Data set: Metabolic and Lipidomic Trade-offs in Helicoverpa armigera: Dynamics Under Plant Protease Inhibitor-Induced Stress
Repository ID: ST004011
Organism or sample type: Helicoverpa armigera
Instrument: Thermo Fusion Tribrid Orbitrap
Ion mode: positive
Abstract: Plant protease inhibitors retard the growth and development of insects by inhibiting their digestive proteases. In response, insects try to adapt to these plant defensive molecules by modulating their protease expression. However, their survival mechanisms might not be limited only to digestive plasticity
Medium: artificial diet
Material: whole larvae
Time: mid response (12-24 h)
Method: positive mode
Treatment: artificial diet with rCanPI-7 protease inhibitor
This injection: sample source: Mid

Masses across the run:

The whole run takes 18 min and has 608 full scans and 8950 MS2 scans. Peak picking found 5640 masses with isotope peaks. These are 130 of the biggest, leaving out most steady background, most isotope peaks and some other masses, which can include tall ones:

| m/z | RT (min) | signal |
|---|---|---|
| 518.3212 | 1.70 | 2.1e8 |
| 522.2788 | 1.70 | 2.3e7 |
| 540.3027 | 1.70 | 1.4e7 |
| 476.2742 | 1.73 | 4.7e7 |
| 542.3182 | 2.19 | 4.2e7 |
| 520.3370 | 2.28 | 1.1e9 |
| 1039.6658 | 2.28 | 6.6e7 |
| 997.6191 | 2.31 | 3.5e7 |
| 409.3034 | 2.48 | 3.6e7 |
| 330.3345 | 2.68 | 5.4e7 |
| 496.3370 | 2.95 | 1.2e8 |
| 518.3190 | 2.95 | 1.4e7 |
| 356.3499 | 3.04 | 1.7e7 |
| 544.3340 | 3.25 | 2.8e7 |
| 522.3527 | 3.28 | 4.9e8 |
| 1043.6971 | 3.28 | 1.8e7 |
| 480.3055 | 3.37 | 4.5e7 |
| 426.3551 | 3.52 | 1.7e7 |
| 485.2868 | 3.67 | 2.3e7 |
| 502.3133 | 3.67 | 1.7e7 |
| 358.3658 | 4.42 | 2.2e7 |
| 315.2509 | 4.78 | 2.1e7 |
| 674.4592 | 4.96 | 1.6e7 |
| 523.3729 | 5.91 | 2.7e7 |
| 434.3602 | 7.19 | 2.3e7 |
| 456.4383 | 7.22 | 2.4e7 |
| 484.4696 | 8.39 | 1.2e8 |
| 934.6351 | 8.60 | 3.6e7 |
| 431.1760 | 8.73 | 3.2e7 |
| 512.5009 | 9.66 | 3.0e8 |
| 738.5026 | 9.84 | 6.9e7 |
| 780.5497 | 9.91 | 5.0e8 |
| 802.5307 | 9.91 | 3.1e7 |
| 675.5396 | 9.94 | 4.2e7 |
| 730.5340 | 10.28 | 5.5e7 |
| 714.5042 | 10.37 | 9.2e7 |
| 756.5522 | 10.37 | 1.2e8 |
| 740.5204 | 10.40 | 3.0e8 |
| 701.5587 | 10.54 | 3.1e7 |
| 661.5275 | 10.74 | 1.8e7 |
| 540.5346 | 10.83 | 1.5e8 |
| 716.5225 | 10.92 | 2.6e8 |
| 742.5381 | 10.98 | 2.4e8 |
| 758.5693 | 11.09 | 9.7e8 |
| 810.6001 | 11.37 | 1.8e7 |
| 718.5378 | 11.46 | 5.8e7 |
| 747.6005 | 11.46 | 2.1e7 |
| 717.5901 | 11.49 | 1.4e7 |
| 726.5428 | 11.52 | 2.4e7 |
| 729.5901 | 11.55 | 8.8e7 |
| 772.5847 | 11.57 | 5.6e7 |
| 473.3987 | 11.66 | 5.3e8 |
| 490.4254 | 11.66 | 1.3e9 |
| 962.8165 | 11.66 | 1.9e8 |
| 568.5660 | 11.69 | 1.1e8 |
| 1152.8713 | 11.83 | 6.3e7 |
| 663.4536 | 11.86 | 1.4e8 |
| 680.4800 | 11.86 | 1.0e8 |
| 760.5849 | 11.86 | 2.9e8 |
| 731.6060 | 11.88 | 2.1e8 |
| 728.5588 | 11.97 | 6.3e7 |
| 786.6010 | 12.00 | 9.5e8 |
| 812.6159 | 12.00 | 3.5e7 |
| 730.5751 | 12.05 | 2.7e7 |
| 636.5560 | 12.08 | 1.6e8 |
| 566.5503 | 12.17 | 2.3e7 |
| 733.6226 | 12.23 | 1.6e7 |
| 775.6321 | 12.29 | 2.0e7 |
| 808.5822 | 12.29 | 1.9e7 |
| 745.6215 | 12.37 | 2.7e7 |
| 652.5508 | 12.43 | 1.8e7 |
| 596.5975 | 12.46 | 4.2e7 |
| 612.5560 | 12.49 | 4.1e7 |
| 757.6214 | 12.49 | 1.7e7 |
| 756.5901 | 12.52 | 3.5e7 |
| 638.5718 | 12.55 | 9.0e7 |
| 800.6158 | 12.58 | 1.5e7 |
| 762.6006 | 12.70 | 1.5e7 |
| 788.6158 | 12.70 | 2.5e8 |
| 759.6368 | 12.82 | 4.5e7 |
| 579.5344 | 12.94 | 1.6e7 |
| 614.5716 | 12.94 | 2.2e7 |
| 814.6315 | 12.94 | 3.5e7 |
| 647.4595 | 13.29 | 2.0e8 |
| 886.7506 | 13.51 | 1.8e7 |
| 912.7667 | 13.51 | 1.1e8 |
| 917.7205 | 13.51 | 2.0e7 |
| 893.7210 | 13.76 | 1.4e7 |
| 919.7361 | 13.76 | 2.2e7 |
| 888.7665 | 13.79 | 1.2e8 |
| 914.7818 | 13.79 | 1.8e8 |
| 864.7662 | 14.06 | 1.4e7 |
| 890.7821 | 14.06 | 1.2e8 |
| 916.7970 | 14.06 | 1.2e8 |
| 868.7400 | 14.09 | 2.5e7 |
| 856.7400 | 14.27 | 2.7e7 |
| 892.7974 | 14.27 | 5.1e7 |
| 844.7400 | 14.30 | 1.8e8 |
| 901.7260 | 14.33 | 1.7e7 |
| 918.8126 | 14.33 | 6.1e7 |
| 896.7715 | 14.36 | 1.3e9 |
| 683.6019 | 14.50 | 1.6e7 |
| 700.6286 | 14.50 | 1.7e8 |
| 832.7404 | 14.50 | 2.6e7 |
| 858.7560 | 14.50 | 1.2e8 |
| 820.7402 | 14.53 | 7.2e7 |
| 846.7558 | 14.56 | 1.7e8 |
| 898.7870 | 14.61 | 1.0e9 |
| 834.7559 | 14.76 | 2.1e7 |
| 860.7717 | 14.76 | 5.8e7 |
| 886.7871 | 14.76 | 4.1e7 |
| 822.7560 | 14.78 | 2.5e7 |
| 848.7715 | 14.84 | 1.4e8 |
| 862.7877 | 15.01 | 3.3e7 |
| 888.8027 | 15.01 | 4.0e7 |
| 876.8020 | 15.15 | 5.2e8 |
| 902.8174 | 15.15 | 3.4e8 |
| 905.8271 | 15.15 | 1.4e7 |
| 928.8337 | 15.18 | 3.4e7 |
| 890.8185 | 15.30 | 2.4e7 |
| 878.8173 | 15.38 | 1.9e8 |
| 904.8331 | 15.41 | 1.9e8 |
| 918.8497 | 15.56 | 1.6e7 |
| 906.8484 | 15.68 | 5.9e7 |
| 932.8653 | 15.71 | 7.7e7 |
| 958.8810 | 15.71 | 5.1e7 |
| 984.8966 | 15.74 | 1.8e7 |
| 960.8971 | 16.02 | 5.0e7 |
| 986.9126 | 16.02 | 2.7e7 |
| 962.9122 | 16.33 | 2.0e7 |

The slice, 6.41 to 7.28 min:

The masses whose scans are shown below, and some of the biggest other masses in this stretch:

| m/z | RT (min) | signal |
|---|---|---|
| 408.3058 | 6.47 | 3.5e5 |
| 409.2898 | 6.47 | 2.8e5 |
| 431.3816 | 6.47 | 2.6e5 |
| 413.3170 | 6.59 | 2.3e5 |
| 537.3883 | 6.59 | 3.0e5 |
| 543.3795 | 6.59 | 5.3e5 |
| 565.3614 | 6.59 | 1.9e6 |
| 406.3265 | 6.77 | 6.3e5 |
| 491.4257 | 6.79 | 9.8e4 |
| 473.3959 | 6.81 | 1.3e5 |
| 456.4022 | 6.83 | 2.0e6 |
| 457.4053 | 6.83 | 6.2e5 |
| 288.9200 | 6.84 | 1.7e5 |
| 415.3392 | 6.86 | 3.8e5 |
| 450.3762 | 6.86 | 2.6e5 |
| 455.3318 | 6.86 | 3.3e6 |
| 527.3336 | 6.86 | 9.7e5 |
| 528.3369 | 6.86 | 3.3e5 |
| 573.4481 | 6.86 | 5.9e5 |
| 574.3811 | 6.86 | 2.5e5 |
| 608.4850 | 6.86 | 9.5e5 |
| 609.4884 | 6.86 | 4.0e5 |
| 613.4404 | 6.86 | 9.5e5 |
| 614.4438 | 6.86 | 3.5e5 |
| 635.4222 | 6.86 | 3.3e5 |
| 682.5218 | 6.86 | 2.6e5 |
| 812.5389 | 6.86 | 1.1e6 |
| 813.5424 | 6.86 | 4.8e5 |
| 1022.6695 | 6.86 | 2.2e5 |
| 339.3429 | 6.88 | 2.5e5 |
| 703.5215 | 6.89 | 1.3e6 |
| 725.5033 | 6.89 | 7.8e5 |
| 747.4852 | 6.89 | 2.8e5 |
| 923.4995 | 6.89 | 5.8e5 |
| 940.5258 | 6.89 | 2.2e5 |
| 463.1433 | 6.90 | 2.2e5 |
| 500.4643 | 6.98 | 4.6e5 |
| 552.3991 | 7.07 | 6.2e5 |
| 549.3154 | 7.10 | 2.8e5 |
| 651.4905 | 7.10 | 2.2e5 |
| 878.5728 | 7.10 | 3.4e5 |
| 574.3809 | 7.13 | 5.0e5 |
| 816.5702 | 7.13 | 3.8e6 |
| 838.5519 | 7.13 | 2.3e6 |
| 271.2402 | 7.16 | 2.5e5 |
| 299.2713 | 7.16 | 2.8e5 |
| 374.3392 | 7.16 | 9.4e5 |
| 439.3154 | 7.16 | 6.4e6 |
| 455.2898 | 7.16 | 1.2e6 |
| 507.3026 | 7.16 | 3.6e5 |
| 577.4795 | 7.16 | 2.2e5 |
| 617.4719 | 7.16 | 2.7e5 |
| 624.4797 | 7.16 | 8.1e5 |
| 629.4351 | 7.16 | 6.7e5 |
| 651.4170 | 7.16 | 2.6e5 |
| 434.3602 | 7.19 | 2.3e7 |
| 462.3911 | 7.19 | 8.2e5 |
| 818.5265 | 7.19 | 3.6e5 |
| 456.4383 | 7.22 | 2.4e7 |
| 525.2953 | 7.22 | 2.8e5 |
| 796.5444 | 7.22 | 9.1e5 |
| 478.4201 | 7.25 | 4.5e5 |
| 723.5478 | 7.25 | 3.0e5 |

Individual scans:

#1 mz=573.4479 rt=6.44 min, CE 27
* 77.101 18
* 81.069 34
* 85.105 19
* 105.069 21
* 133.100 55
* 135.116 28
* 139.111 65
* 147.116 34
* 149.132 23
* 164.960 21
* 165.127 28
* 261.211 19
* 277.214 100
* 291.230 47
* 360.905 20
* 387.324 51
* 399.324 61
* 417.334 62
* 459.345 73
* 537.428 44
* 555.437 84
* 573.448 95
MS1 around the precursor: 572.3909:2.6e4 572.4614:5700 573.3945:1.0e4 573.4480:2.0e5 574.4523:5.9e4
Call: Ion formula probably C36H61O5+.
Peak assignments: 81.069 C6H9+ | 105.069 C8H9+ | 133.100 C10H13+ | 135.116 C10H15+ | 139.111 C9H15O+ | 147.116 C11H15+ | 149.132 C11H17+ | 165.127 C11H17O+ | 277.214 C18H29O2+ | 291.230 C19H31O2+ | 387.324 C26H43O2+ | 399.324 C27H43O2+ | 417.334 C27H45O3+ | 459.345 C29H47O4+ | 537.428 C36H57O3+ | 555.437 C36H59O4+ | 573.448 C36H61O5+ (precursor)

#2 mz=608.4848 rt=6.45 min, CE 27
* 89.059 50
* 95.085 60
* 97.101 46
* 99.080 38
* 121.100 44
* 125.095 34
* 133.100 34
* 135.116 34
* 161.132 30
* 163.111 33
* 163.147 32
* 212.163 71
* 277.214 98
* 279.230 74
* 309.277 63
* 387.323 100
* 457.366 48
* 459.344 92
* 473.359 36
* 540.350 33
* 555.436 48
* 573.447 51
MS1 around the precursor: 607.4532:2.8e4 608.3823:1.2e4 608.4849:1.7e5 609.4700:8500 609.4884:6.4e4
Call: Ion formula probably C36H66NO6+. This ion alone may not settle the call.
Peak assignments: 95.085 C7H11+ | 97.101 C7H13+ | 99.080 C6H11O+ | 121.100 C9H13+ | 125.095 C8H13O+ | 133.100 C10H13+ | 135.116 C10H15+ | 161.132 C12H17+ | 163.111 C11H15O+ | 163.147 C12H19+ | 212.163 C12H22NO2+ | 277.214 C18H29O2+ | 279.230 C18H31O2+ | 309.277 C20H37O2+ | 387.323 C26H43O2+ | 555.436 C36H59O4+ | 573.447 C36H61O5+

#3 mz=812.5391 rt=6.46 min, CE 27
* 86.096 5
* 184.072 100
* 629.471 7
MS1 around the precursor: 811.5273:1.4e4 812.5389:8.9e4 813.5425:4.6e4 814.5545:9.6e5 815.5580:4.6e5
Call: Ion formula C44H79NO10P+; adduct and structure open. This scan alone may not settle the call.
Peak assignments: 86.096 C5H12N+ | 184.072 C5H15NO4P+

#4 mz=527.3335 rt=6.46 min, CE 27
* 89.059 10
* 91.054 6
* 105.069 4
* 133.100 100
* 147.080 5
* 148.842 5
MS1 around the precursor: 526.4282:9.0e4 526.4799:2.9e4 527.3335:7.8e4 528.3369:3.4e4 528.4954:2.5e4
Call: Likely formula C32H46O6 ([M+H]+, ion C32H47O6+).
Peak assignments: 91.054 C7H7+ | 105.069 C8H9+ | 133.100 C10H13+ | 147.080 C10H11O+

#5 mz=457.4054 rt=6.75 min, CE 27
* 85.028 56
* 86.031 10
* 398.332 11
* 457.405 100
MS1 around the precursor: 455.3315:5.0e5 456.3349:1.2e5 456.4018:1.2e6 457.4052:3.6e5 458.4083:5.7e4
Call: Ion formula C27H54NO4+; adduct and structure open. What was isolated is the M+1 isotope of that ion.

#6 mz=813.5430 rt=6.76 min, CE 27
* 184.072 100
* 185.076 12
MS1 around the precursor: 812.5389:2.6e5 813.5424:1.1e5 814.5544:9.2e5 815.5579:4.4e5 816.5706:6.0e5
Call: Ion formula probably C44H79NO10P+. What was isolated is the M+1 isotope of that ion.

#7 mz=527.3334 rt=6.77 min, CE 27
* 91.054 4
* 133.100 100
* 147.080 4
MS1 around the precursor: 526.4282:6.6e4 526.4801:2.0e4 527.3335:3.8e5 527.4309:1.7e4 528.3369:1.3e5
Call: Ion formula probably C32H47O6+.
Peak assignments: 91.054 C7H7+ | 133.100 C10H13+ | 147.080 C10H11O+

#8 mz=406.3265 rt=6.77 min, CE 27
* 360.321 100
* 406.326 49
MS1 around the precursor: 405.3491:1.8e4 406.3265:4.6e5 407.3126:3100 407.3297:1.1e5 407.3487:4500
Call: Ion formula probably C23H45NNaO3+. This scan alone may not settle the call.
Possible structures for C23H45NO3 [M+Na]+ (probability): 0.17 Serinolamide A, CCCCCCCCCCCCCC=CCCC(=O)N(C)C(CO)COC | 0.83 something else
Peak assignments: 360.321 C22H43NNaO+ | 406.326 C23H45NNaO3+ (precursor)

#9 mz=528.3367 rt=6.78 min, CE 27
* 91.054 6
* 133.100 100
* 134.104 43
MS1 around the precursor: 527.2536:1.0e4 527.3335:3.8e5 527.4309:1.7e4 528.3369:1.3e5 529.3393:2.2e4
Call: Ion formula probably C32H47O6+. What was isolated is the M+1 isotope of that ion.

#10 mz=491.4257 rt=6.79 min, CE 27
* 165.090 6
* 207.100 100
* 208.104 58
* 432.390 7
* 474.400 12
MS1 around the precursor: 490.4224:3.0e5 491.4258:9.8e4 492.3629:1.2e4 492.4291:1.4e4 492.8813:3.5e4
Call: [M+NH4]+ of C31H52O3; a weak lead is alpha-TOCHOPHERYL ACETATE, CC(=O)Oc1c(C)c(C)c2c(c1C)CCC(C)(CCCC(C)CCCC(C)CCCC(C)C)O2 or something close to it. Likely class: Prenol lipids. What was isolated is the M+1 isotope of that ion.

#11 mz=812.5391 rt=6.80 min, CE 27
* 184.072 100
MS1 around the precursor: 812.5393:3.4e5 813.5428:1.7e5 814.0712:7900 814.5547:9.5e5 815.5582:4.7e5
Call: Probably PC 36:5;O2, C44H78NO10P, as [M+H]+.
Peak assignments: 184.072 C5H15NO4P+

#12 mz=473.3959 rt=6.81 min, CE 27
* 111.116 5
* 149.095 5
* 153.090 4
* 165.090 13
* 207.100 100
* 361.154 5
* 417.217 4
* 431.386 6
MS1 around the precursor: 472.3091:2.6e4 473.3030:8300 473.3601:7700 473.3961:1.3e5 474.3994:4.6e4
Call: [M+H]+ of C31H52O3; a weak lead is alpha-TOCHOPHERYL ACETATE, CC(=O)Oc1c(C)c(C)c2c(c1C)CCC(C)(CCCC(C)CCCC(C)CCCC(C)C)O2 or something close to it. Likely class: Prenol lipids.
Peak assignments: 111.116 C8H15+ | 149.095 C10H13O+ | 153.090 C9H13O2+ | 165.090 C10H13O2+ | 207.100 C12H15O3+ | 431.386 C29H51O2+

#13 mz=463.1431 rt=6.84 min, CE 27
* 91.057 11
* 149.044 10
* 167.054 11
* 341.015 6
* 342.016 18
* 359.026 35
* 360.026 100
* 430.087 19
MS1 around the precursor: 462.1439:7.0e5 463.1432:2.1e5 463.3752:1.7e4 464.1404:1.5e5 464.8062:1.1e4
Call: Likely siloxane background ion. This scan alone may not settle the call.

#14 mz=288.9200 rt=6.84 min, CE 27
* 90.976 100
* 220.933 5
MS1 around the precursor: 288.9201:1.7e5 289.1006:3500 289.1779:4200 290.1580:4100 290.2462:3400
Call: Likely inorganic or metal-containing ion.

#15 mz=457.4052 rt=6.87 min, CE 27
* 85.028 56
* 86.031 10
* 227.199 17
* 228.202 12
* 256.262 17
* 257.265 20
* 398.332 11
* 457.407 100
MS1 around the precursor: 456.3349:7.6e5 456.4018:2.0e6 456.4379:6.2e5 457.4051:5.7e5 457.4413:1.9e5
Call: Ion formula probably C27H54NO4+. What was isolated is the M+1 isotope of that ion.

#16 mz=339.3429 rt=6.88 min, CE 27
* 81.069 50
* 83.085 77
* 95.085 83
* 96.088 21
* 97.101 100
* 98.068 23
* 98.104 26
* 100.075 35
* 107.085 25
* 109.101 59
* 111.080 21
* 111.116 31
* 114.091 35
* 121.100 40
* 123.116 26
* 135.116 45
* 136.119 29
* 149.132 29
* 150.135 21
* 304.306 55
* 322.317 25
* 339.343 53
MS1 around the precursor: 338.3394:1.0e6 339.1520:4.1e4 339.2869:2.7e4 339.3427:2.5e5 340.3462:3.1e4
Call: A weak lead: FA 22:1 amide, C22H43NO, [M+H]+. What was isolated is the M+1 isotope of that ion.

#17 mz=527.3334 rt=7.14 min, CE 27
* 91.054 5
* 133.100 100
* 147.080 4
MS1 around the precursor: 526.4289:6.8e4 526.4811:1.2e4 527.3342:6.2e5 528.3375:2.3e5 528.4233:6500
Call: Likely formula C32H46O6 ([M+H]+, ion C32H47O6+).
Peak assignments: 91.054 C7H7+ | 133.100 C10H13+ | 147.080 C10H11O+

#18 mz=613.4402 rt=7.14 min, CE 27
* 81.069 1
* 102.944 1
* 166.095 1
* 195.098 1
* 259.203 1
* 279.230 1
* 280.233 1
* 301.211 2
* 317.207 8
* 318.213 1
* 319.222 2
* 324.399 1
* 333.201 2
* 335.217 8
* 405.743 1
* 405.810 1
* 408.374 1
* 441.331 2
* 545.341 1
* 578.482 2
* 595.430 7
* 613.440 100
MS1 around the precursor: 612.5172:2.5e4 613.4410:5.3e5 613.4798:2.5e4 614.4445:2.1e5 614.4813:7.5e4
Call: This mass peaks at the same time as that of scan 2, and the two masses fit one molecule, C36H62O6, as [M+NH4]+ there and [M+Na]+ here. So this ion is probably C36H62NaO6+.
Peak assignments: 81.069 C6H9+ | 195.098 C9H16NaO3+ | 595.430 C36H60NaO5+ | 613.440 C36H62NaO6+ (precursor)

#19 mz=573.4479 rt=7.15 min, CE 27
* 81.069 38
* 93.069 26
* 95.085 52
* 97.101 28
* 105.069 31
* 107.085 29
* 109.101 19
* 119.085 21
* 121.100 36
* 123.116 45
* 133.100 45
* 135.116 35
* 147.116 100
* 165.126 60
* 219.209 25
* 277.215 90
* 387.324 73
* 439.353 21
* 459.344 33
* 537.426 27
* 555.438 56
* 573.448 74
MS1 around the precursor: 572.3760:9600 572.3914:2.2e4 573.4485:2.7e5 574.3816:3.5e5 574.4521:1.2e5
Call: This mass peaks at the same time as that of scan 2, and the two masses fit one molecule, C36H62O6, as [M+NH4]+ there and [M+H-H2O]+ here. So this ion is probably C36H61O5+.
Peak assignments: 81.069 C6H9+ | 93.069 C7H9+ | 95.085 C7H11+ | 97.101 C7H13+ | 105.069 C8H9+ | 107.085 C8H11+ | 109.101 C8H13+ | 119.085 C9H11+ | 121.100 C9H13+ | 123.116 C9H15+ | 133.100 C10H13+ | 135.116 C10H15+ | 147.116 C11H15+ | 165.126 C11H17O+ | 219.209 C16H27+ | 277.215 C18H29O2+ | 387.324 C26H43O2+ | 439.353 C30H47O2+ | 459.344 C29H47O4+ | 537.426 C36H57O3+ | 555.438 C36H59O4+ | 573.448 C36H61O5+ (precursor)

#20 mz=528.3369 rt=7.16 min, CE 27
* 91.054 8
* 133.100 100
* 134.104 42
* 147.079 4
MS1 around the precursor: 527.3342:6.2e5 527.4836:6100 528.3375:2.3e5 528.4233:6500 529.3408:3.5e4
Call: Likely formula C32H46O6 ([M+H]+, ion C32H47O6+). What was isolated is the M+1 isotope of that ion.

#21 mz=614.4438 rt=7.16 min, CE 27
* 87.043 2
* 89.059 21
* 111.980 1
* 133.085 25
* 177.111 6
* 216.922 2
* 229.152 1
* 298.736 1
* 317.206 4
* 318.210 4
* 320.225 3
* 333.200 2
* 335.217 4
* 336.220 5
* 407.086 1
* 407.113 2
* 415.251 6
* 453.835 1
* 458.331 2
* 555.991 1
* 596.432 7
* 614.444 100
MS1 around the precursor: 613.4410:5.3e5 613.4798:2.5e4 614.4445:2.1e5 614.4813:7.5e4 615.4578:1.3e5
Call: Ion formula C30H64NO11+; adduct and structure open. This scan alone may not settle the call.
Peak assignments: 87.043 C4H7O2+ | 89.059 C4H9O2+ | 133.085 C6H13O3+ | 177.111 C8H17O4+ | 317.206 C20H29O3+ | 333.200 C20H29O4+ | 335.217 C20H31O4+ | 415.251 C18H39O10+ | 596.432 C30H62NO10+ | 614.444 C30H64NO11+ (precursor)

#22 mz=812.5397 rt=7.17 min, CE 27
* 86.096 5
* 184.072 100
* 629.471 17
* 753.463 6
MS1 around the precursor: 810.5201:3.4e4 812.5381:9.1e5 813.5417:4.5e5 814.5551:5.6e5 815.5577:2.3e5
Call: Ion formula C44H79NO10P+; adduct and structure open. This scan alone may not settle the call.
Peak assignments: 86.096 C5H12N+ | 184.072 C5H15NO4P+ | 753.463 C41H70O10P+

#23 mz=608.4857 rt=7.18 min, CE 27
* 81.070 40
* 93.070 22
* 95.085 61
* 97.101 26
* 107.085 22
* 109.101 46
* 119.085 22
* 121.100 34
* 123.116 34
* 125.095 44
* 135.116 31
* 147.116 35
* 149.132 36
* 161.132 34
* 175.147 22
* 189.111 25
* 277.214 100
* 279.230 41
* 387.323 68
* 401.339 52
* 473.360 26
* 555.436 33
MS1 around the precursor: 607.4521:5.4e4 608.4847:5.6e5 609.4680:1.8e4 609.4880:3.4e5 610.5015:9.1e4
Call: Likely formula C36H62O6 ([M+NH4]+, ion C36H66NO6+). This scan alone may not settle the call.
Peak assignments: 81.070 C6H9+ | 93.070 C7H9+ | 95.085 C7H11+ | 97.101 C7H13+ | 107.085 C8H11+ | 109.101 C8H13+ | 119.085 C9H11+ | 121.100 C9H13+ | 123.116 C9H15+ | 125.095 C8H13O+ | 135.116 C10H15+ | 147.116 C11H15+ | 149.132 C11H17+ | 161.132 C12H17+ | 175.147 C13H19+ | 189.111 C9H17O4+ | 277.214 C18H29O2+ | 279.230 C18H31O2+ | 387.323 C26H43O2+ | 401.339 C27H45O2+ | 555.436 C36H59O4+

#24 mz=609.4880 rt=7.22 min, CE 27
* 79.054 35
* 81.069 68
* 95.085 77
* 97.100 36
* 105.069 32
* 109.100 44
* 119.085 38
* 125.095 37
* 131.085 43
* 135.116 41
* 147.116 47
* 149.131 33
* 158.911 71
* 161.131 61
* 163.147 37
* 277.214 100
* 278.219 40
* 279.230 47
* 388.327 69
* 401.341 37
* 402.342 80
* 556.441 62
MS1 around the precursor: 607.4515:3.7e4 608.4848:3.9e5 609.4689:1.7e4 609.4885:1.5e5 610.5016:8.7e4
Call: Ion formula probably C36H66NO6+. What was isolated is the M+1 isotope of that ion.

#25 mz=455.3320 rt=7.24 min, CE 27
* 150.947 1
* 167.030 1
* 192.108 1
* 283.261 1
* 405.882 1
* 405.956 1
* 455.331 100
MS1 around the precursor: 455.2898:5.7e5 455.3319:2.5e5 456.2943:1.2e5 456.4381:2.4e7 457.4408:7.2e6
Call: Ion formula probably C24H48NaO6+. This ion alone may not settle the call. The spectrum may be mixed.

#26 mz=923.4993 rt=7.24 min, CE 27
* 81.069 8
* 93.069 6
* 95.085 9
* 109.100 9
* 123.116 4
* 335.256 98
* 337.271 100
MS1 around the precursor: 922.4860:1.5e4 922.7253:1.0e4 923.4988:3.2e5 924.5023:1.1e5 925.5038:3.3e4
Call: Likely formula C45H80O15P2 ([M+H]+, ion C45H81O15P2+).
Peak assignments: 81.069 C6H9+ | 93.069 C7H9+ | 95.085 C7H11+ | 109.100 C8H13+ | 123.116 C9H15+ | 335.256 C21H35O3+ | 337.271 C21H37O3+

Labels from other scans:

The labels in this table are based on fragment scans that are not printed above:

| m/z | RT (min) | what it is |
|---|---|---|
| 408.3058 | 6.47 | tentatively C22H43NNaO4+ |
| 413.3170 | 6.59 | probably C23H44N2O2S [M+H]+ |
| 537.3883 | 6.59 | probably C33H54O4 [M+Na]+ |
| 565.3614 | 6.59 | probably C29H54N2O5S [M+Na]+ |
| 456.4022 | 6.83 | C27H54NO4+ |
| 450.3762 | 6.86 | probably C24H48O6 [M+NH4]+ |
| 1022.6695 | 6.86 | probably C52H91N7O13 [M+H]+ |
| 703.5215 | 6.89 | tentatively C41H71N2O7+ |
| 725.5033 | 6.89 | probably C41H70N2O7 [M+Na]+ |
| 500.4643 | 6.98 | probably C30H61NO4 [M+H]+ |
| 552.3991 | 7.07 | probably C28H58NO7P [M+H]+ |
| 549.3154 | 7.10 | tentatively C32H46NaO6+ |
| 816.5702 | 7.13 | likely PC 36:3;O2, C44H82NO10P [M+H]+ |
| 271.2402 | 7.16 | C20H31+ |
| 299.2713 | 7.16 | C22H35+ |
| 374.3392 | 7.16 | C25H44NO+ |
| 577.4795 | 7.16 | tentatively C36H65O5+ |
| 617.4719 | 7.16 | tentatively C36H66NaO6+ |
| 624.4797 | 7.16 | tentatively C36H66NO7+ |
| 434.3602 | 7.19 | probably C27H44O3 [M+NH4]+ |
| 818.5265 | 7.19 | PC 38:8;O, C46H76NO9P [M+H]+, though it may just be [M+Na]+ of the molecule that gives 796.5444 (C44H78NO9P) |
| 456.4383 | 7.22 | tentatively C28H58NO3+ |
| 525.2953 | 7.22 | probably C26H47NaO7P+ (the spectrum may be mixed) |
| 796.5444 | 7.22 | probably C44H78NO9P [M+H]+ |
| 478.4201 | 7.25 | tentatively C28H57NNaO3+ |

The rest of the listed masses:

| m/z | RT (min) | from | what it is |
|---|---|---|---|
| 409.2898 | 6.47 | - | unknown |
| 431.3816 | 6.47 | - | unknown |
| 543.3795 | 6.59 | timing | probably [M+H]+ of the molecule that gives 565.3614 (C29H54N2O5S) |
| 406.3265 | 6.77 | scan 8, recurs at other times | tentatively C23H45NNaO3+ (perhaps background, or a peak's tail) |
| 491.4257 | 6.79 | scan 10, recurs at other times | perhaps an isotope peak of C31H56NO3+ (perhaps background, or a peak's tail) |
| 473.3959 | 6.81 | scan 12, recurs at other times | tentatively alpha-TOCHOPHERYL ACETATE or an isomer, C31H52O3 [M+H]+ (perhaps background, or a peak's tail) |
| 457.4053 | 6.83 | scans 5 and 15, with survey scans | probably an isotope peak of 456.4022 |
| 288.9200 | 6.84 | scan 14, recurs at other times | probably an inorganic or metal-containing ion (perhaps background, or a peak's tail) |
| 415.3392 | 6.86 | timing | probably [M+H-H2O]+ of the molecule that gives 450.3762 (C24H48O6) |
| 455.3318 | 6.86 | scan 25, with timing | probably [M+Na]+ of the molecule that gives 450.3762 (C24H48O6) |
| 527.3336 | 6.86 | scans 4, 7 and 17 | probably C32H46O6 [M+H]+ |
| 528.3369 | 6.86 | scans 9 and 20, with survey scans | probably an isotope peak of 527.3336 |
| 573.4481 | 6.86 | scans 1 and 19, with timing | probably [M+H-H2O]+ of the molecule that gives 608.4850 (C36H62O6) |
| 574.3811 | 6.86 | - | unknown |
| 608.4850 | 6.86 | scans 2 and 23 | probably C36H62O6 [M+NH4]+ |
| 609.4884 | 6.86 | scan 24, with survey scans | probably an isotope peak of 608.4850 |
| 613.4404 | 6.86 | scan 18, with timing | probably [M+Na]+ of the molecule that gives 608.4850 (C36H62O6) |
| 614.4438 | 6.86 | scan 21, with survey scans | probably an isotope peak of 613.4404, and not the ion that its scan alone suggests |
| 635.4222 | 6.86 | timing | probably [M+2Na-H]+ of the molecule that gives 608.4850 (C36H62O6) |
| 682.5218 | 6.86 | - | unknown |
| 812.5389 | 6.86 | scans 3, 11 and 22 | likely PC 36:5;O2, C44H78NO10P [M+H]+ |
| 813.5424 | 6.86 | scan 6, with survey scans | probably an isotope peak of 812.5389 |
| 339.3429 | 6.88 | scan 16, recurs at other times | perhaps an isotope peak of C22H44NO+ (perhaps background, or a peak's tail) |
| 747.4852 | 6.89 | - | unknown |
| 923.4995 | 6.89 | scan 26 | probably C45H80O15P2 [M+H]+ |
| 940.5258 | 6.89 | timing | probably [M+NH4]+ of the molecule that gives 923.4995 (C45H80O15P2) |
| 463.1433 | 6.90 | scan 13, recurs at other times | probably a siloxane background ion (perhaps background, or a peak's tail) |
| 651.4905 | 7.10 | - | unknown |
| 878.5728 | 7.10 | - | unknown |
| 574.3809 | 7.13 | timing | probably [M+Na]+ of the molecule that gives 552.3991 (C28H58NO7P) |
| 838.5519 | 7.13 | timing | probably [M+Na]+ of the molecule that gives 816.5702 (likely PC 36:3;O2) |
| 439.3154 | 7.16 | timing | probably [M+Na]+ of the molecule that gives 434.3602 (C27H44O3) |
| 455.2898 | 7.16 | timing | probably [M+K]+ of the molecule that gives 434.3602 (C27H44O3) |
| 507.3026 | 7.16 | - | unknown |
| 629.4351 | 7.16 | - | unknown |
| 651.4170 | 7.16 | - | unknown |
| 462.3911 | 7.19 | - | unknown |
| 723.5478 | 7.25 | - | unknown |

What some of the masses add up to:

- At 6.59 min, 2 masses probably come from one molecule, C29H54N2O5S: 565.3614 [M+Na]+ and 543.3795 [M+H]+.
- At 6.86 min, 4 masses probably come from one molecule, C36H62O6: 608.4850 [M+NH4]+, 613.4404 [M+Na]+, 573.4481 [M+H-H2O]+ and 635.4222 [M+2Na-H]+.
- At 6.86 min, 3 masses probably come from one molecule, C24H48O6: 450.3762 [M+NH4]+, 455.3318 [M+Na]+ and 415.3392 [M+H-H2O]+.
- At 6.89 min, 2 masses probably come from one molecule, C45H80O15P2: 923.4995 [M+H]+ and 940.5258 [M+NH4]+.
- At 7.07 min, 2 masses probably come from one molecule, C28H58NO7P: 552.3991 [M+H]+ and 574.3809 [M+Na]+.
- At 7.13 min, 2 masses probably come from one molecule, likely PC 36:3;O2 (C44H82NO10P): 816.5702 [M+H]+ and 838.5519 [M+Na]+.
- At 7.19 min, 3 masses probably come from one molecule, C27H44O3: 434.3602 [M+NH4]+, 439.3154 [M+Na]+ and 455.2898 [M+K]+.